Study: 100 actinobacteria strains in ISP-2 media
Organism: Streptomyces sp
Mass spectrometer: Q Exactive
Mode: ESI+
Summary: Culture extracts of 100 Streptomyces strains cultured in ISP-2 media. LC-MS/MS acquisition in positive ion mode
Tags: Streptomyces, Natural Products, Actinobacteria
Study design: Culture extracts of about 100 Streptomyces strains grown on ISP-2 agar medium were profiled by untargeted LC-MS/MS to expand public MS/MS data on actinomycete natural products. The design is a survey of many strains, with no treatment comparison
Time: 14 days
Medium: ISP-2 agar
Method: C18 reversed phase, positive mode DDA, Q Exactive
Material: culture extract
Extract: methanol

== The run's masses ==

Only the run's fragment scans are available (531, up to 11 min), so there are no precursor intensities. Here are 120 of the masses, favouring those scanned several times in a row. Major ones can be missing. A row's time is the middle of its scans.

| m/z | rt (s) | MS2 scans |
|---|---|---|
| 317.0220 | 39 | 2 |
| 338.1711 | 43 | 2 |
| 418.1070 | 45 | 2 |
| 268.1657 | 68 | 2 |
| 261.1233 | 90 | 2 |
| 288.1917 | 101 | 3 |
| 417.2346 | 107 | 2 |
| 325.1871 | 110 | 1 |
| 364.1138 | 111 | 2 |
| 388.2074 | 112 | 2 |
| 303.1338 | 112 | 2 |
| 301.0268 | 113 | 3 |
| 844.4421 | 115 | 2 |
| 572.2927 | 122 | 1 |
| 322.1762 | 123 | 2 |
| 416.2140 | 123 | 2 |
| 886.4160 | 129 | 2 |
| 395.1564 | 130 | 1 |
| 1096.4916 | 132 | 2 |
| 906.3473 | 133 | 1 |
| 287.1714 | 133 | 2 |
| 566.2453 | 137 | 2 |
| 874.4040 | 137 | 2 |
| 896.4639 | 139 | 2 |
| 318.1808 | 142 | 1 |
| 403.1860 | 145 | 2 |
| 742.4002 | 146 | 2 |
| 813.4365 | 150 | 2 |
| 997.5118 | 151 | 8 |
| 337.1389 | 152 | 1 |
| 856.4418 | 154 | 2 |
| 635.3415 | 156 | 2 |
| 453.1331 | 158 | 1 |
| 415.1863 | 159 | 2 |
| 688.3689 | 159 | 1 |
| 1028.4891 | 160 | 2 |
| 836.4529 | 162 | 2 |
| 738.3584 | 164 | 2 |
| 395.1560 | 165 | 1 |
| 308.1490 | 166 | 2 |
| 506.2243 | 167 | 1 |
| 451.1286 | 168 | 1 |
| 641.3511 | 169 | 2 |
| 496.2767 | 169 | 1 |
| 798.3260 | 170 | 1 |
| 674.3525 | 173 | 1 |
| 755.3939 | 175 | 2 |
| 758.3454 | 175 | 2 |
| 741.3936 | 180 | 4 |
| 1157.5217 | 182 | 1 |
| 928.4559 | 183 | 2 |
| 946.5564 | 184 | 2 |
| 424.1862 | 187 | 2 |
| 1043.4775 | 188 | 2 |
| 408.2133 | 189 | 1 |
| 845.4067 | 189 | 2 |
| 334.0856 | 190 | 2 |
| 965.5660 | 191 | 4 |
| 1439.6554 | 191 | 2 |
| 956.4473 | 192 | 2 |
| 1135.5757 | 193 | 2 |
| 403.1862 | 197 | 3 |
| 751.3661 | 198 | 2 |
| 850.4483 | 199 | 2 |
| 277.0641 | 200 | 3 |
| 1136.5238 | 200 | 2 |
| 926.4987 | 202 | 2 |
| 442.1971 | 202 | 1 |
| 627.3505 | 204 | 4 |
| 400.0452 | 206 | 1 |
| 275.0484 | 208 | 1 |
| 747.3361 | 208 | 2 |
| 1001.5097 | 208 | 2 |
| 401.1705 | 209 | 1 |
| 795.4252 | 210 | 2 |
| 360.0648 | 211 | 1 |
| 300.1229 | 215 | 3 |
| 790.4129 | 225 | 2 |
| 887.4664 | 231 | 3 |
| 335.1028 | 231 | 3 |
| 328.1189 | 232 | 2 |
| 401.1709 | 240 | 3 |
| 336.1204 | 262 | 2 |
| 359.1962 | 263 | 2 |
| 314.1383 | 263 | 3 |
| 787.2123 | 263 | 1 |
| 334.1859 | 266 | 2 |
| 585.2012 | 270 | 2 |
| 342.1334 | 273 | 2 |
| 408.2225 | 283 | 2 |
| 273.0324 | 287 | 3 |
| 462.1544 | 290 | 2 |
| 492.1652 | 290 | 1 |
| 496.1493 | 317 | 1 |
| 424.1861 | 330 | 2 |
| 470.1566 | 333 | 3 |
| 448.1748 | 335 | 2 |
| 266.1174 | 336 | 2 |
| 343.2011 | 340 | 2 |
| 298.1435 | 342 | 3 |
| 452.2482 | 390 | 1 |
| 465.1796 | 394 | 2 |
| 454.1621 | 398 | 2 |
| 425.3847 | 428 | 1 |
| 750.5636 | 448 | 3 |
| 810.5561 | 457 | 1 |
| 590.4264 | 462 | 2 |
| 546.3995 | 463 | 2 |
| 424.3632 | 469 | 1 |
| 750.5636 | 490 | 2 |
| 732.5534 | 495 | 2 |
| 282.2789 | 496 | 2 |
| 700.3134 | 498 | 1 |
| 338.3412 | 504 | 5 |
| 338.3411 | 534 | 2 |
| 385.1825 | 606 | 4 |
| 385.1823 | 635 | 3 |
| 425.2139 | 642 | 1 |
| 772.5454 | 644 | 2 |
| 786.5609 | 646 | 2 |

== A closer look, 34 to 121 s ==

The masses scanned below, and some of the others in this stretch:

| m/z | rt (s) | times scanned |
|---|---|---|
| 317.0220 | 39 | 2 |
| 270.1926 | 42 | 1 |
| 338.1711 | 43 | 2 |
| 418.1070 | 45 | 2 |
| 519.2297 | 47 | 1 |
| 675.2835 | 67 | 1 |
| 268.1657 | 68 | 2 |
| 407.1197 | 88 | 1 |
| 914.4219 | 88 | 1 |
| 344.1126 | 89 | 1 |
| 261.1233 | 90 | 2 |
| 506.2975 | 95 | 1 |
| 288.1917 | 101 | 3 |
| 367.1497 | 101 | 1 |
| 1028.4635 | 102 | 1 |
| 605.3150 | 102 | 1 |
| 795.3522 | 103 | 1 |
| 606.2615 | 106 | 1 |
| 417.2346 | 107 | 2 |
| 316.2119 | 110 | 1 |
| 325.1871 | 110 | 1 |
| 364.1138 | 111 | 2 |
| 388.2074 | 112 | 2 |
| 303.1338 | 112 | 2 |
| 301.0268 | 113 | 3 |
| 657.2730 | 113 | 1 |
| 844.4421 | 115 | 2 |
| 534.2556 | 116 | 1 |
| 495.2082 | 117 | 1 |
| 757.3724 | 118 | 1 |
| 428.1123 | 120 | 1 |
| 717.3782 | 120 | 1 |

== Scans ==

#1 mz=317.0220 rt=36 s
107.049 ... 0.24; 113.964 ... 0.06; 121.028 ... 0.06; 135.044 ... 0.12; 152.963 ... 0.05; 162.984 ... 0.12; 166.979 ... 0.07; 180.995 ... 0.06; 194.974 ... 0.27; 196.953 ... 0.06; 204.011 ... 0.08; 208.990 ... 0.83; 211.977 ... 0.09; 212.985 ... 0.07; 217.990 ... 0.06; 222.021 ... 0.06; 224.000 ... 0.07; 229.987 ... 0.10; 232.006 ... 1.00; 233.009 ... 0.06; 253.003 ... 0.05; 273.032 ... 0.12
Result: Reads as iron adduct ion (FeC13H13N2O4+). Estimated probability 0.85.

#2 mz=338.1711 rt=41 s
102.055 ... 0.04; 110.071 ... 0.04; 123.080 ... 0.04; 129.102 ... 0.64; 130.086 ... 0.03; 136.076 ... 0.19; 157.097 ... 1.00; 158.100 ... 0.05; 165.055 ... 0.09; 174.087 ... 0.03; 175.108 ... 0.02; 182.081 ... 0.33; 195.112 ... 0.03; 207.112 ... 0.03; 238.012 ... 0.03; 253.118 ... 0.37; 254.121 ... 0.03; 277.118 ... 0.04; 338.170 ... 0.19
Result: C16H24N3O5+; most likely C16H23N3O5 as [M+H]+. No structure assigned. Estimated probability 0.92.
Structure candidates for C16H23N3O5 [M+H]+, most likely first:
0.45 Val-Gly-Tyr, CC(C)C(N)C(=O)NCC(=O)NC(Cc1ccc(O)cc1)C(=O)O
0.13 Gly-Val-Tyr, CC(C)C(NC(=O)CN)C(=O)NC(Cc1ccc(O)cc1)C(=O)O
0.42 other

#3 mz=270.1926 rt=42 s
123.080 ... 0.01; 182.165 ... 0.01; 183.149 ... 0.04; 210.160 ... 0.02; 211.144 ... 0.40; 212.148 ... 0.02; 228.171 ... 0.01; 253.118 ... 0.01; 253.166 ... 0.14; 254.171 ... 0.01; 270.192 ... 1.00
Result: Fragment formulas: 253.166 C12H21N4O2+, 211.144 C11H19N2O2+, 210.160 C11H20N3O+, 183.149 C10H19N2O+. C12H24N5O2+; most likely C12H23N5O2 as [M+H]+. No structure assigned. Estimated probability 0.99. Class: Carboxylic acids and derivatives.
Structure candidates for C12H23N5O2 [M+H]+, most likely first:
0.43 cyclo(L-Leu-Arg), CC(C)CC1NC(=O)C(CCCNC(=N)N)NC1=O
0.04 CCC(C)C1NC(=O)C(CCCNC(=N)N)NC1=O (in silico)
0.53 other

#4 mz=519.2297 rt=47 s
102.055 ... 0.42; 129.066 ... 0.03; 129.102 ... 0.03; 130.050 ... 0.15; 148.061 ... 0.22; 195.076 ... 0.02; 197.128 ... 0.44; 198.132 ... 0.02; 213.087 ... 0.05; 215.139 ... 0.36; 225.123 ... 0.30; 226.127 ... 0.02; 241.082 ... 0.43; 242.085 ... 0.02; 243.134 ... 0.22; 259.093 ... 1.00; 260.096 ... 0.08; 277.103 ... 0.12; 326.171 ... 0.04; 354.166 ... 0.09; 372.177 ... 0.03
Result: Peaks explained: 259.093 C10H15N2O6+, 197.128 C10H17N2O2+. C21H35N4O11+; most likely C21H34N4O11 as [M+H]+. No structure assigned. Estimated probability 0.97. Class: Polypeptides.
Structure candidates for C21H34N4O11 [M+H]+, most likely first:
0.15 CC(C)CC(NC(=O)C(N)CCC(=O)O)C(=O)NC(CCC(=O)O)C(=O)NC(CCC(=O)O)C(=O)O (in silico)
0.85 other

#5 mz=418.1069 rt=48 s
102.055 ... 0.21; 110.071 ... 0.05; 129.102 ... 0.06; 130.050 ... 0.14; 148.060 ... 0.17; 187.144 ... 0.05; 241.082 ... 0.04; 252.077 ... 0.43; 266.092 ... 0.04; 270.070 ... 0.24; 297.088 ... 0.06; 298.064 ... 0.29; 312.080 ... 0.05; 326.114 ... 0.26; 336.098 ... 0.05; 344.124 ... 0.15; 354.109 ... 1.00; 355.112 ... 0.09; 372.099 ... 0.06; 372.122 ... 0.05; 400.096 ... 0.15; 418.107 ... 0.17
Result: Assigned ions: 354.109 C18H16N3O5+, 326.114 C17H16N3O4+, 298.064 C15H12N3O2S+, 270.070 C14H12N3OS+, 252.077 C14H10N3O2+, 102.055 C4H8NO2+. Best formula C19H19N3O6S as [M+H]+; not identified further.

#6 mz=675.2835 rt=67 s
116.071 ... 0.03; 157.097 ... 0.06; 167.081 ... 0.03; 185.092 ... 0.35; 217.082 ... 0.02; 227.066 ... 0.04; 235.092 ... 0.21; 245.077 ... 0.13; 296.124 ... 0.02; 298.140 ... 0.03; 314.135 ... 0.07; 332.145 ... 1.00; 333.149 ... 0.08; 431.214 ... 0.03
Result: Assigned ions: 235.092 C8H15N2O6+, 185.092 C8H13N2O3+. C27H43N6O14+; most likely C27H42N6O14 as [M+H]+. No structure assigned. Estimated probability 0.99. Class: Polypeptides.

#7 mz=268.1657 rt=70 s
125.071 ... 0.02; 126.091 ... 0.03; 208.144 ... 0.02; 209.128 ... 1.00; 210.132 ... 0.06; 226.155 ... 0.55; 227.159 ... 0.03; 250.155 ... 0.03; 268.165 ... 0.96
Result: Assigned ions: 226.155 C11H20N3O2+, 209.128 C11H17N2O2+. C13H22N3O3+; most likely C13H21N3O3 as [M+H]+. No structure assigned. Estimated probability 0.95. Class: Carboxylic acids and derivatives.
Structure candidates for C13H21N3O3 [M+H]+, most likely first:
0.21 CC(=O)NCCCCC1NC(=O)C2CCCN2C1=O (in silico)
0.79 other

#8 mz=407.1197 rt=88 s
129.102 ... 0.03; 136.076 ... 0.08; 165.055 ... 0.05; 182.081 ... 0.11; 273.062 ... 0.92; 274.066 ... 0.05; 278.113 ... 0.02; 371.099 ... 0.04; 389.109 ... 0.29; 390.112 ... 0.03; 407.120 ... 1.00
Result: Assigned ions: 389.109 C17H17N4O7+, 182.081 C9H12NO3+, 136.076 C8H10NO+. C17H19N4O8+; most likely C17H18N4O8 as [M+H]+. No structure assigned. Estimated probability 0.96. Class: Pteridines and derivatives.
Structure candidates for C17H18N4O8 [M+H]+, most likely first:
0.13 O=c1[nH]c(=O)c2nc(-c3ccc(O)cc3)c(=O)n(CC(O)C(O)C(O)CO)c2[nH]1
0.87 other

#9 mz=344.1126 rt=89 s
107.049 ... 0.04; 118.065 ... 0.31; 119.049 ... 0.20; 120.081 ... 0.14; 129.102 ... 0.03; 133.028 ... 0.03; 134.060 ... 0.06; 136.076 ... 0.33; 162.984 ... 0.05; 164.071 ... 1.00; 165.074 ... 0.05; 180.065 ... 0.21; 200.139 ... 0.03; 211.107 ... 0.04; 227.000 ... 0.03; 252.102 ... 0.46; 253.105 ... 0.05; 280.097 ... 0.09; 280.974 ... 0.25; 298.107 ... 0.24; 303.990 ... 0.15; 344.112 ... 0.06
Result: Fragments: 252.102 C16H14NO2+, 164.071 C9H10NO2+. C18H18NO6+; most likely C18H17NO6 as [M+H]+. No structure assigned. Estimated probability 0.96. Class: Carboxylic acids and derivatives.
Structure candidates for C18H17NO6 [M+H]+, most likely first:
0.19 O=C(O)C(Cc1ccc(O)cc1)NC(=O)C(C(=O)O)c1ccccc1 (in silico)
0.04 NC(Cc1ccc(OC(=O)C(=O)Cc2ccc(O)cc2)cc1)C(=O)O
0.77 other

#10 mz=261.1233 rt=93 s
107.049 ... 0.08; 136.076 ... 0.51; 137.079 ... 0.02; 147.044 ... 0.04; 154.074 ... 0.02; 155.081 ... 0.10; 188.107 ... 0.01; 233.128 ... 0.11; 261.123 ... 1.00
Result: Fragment formulas: 233.128 C13H17N2O2+, 155.081 C7H11N2O2+, 136.076 C8H10NO+. C14H16N2O3, [M+H]+: cyclo(tyrosyl-prolyl) or an isomer (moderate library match). O=C1C(Cc2ccc(O)cc2)N=C(O)C2CCCN12. Belongs to Organic acids and derivatives > Carboxylic acids and derivatives.

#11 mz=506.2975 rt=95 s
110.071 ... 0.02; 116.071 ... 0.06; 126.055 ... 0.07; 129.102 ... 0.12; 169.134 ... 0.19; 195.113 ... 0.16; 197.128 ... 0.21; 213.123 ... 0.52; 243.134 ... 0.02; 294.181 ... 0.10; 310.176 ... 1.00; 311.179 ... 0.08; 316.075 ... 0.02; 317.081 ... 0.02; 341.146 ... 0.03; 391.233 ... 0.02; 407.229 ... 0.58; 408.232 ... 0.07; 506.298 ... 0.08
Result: Assigned ions: 407.229 C20H31N4O5+, 310.176 C15H24N3O4+. C25H40N5O6+; most likely C25H39N5O6 as [M+H]+. No structure assigned. Estimated probability 0.99. Class: Polypeptides.
Structure candidates for C25H39N5O6 [M+H]+, most likely first:
0.20 CC(C)C(N)C(=O)N1CCCC1C(=O)N1CCCC1C(=O)N1CCCC1C(=O)N1CCCC1C(=O)O (in silico)
0.80 other

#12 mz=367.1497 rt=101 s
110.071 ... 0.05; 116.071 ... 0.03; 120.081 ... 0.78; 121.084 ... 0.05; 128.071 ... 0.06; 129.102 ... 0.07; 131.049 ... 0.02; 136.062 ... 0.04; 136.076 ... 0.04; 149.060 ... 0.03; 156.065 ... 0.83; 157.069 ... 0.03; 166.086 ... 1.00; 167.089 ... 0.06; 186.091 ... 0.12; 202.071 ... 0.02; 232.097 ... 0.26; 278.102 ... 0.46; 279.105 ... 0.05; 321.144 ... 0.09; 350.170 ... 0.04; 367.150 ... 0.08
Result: Assigned ions: 166.086 C9H12NO2+, 156.065 C7H10NO3+, 120.081 C8H10N+. C17H23N2O7+; most likely C17H22N2O7 as [M+H]+. No structure assigned. Estimated probability 0.93. Class: Carboxylic acids and derivatives.
Structure candidates for C17H22N2O7 [M+H]+, most likely first:
0.17 CC(NC(CCC(=O)NC(Cc1ccccc1)C(=O)O)C(=O)O)C(=O)O (in silico)
0.83 other

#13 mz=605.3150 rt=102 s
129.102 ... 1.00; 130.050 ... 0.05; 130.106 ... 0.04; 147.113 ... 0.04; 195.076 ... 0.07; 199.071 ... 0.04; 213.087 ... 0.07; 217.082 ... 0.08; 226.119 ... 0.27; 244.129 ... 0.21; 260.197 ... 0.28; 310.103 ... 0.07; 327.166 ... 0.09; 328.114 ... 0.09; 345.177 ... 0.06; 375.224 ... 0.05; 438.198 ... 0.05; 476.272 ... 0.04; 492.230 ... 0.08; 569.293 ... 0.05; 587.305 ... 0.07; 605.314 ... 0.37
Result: Assigned product ions: 260.197 C12H26N3O3+, 129.102 C6H13N2O+. C25H45N6O11+; most likely C25H44N6O11 as [M+H]+. No structure assigned. Estimated probability 0.93.

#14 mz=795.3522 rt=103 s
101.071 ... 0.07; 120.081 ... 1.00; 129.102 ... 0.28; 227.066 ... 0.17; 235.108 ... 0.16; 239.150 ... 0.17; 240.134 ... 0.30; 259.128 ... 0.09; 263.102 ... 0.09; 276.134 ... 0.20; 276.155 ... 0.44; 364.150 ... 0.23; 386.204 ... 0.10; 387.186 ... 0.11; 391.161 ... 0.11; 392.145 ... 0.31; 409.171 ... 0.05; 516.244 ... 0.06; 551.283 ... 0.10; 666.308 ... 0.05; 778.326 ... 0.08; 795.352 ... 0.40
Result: Assigned product ions: 276.155 C11H22N3O5+, 240.134 C11H18N3O3+, 120.081 C8H10N+. C34H51N8O14+; most likely C34H50N8O14 as [M+H]+. No structure assigned. Estimated probability 0.99.

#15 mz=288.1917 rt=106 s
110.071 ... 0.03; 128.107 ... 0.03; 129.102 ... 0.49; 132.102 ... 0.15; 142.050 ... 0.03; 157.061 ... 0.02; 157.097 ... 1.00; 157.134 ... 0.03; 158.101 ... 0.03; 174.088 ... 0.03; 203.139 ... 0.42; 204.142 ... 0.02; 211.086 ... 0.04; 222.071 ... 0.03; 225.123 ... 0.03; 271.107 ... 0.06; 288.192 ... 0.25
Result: Assigned ions: 203.139 C9H19N2O3+, 157.097 C7H13N2O2+, 129.102 C6H13N2O+. C13H26N3O4+; most likely C13H25N3O4 as [M+H]+. No structure assigned. Estimated probability 0.98.

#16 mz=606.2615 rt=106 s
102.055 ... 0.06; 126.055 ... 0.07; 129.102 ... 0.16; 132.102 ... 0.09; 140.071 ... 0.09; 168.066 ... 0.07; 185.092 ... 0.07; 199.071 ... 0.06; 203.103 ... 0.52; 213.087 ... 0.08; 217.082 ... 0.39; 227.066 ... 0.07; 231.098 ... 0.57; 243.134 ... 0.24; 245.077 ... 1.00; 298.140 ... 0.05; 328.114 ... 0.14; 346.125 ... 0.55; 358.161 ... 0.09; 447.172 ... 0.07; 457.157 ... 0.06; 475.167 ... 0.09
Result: Fragments: 346.125 C13H20N3O8+, 245.077 C9H13N2O6+, 231.098 C9H15N2O5+. C24H40N5O13+; most likely C24H39N5O13 as [M+H]+. No structure assigned. Estimated probability 0.93.

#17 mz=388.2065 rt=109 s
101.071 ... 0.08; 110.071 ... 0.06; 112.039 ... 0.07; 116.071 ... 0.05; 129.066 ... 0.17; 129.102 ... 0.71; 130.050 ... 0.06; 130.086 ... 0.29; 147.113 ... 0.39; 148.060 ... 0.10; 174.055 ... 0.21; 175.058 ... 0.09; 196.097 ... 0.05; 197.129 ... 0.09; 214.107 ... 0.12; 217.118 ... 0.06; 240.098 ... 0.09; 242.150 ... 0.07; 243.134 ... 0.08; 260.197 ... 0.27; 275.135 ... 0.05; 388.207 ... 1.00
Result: Fragment formulas: 147.113 C6H15N2O2+, 130.086 C6H12NO2+, 129.102 C6H13N2O+. C17H30N3O7+; most likely C17H29N3O7 as [M+H]+. No structure assigned. Estimated probability 0.91.

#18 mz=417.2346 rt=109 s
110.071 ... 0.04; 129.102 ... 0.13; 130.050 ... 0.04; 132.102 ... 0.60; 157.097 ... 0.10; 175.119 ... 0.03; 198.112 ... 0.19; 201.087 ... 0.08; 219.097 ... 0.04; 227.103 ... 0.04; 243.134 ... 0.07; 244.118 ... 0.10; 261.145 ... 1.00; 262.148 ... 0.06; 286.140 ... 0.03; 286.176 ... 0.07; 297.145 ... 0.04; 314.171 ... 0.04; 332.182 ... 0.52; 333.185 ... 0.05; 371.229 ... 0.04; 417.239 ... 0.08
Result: Peaks explained: 261.145 C11H21N2O5+, 132.102 C6H14NO2+. C18H33N4O7+; most likely C18H32N4O7 as [M+H]+. No structure assigned. Estimated probability 0.99. Class: Carboxylic acids and derivatives.

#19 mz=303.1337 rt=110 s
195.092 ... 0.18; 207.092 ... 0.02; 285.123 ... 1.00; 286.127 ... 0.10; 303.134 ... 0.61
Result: Assigned ions: 285.123 C16H17N2O3+, 195.092 C13H11N2+. The ion is C16H19N2O4+. Estimated probability 0.99.
Structure candidates for C16H18N2O4 [M+H]+, most likely first:
0.39 Aspergillspin B, OCC(O)C(O)CC(O)c1nccc2c1[nH]c1ccccc12
0.61 other

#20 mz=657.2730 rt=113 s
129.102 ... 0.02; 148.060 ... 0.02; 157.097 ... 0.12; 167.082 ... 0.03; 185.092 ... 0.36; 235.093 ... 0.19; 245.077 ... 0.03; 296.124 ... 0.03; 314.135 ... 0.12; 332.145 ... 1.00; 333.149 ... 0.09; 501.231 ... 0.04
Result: Fragment formulas: 185.092 C8H13N2O3+, 157.097 C7H13N2O2+. C27H41N6O13+; most likely C27H40N6O13 as [M+H]+. No structure assigned. Estimated probability 0.95. Class: Peptidomimetics.
Structure candidates for C27H40N6O13 [M+H]+, most likely first:
0.22 CC(C)C(NC(=O)C(CC(=O)O)NC(=O)C1CCC(=O)N1)C(=O)N1CCCC1C(=O)NC(CO)C(=O)NC(CCC(=O)O)C(=O)O (in silico)
0.78 other

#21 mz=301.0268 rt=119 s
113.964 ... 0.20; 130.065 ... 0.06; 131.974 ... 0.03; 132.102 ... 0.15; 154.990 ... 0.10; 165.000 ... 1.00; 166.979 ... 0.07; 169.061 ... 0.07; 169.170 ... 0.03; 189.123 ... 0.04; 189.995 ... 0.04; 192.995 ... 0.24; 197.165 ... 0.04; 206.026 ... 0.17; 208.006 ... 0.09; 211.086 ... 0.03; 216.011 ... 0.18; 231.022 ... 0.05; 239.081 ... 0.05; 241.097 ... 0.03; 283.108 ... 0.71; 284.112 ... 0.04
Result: Reads as iron adduct ion (FeC13H13N2O3+). Estimated probability 0.67.

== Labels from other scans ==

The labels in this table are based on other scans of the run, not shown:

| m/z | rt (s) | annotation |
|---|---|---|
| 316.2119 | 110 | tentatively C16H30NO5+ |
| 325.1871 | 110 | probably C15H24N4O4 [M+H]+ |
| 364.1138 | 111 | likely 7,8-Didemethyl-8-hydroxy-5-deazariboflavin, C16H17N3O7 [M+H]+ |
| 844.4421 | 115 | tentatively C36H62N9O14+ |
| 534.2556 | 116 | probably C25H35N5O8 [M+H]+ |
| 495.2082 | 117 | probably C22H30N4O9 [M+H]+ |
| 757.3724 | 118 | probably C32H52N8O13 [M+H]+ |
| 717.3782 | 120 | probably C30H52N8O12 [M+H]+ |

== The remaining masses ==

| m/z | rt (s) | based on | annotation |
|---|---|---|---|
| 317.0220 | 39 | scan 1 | probably an iron adduct ion |
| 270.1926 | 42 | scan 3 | probably C12H23N5O2 [M+H]+ |
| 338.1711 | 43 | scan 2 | probably C16H23N3O5 [M+H]+ |
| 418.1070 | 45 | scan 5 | probably C19H19N3O6S [M+H]+ |
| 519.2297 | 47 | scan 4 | probably C21H34N4O11 [M+H]+ |
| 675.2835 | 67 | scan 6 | probably C27H42N6O14 [M+H]+ |
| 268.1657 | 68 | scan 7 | probably C13H21N3O3 [M+H]+ |
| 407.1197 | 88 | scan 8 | probably C17H18N4O8 [M+H]+ |
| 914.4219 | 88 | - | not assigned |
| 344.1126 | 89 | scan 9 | probably C18H17NO6 [M+H]+ |
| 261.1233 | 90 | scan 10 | tentatively cyclo(tyrosyl-prolyl) or an isomer, C14H16N2O3 [M+H]+ |
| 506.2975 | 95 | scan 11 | probably C25H39N5O6 [M+H]+ |
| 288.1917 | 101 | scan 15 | probably C13H25N3O4 [M+H]+ |
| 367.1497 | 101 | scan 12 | probably C17H22N2O7 [M+H]+ |
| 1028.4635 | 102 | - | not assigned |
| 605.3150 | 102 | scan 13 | probably C25H44N6O11 [M+H]+ |
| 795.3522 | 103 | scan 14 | probably C34H50N8O14 [M+H]+ |
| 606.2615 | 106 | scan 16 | probably C24H39N5O13 [M+H]+ |
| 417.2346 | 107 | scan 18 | probably C18H32N4O7 [M+H]+ |
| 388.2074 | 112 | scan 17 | probably C17H29N3O7 [M+H]+ |
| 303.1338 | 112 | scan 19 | C16H19N2O4+ |
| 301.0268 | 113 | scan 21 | probably an iron adduct ion |
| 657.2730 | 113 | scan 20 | probably C27H40N6O13 [M+H]+ |
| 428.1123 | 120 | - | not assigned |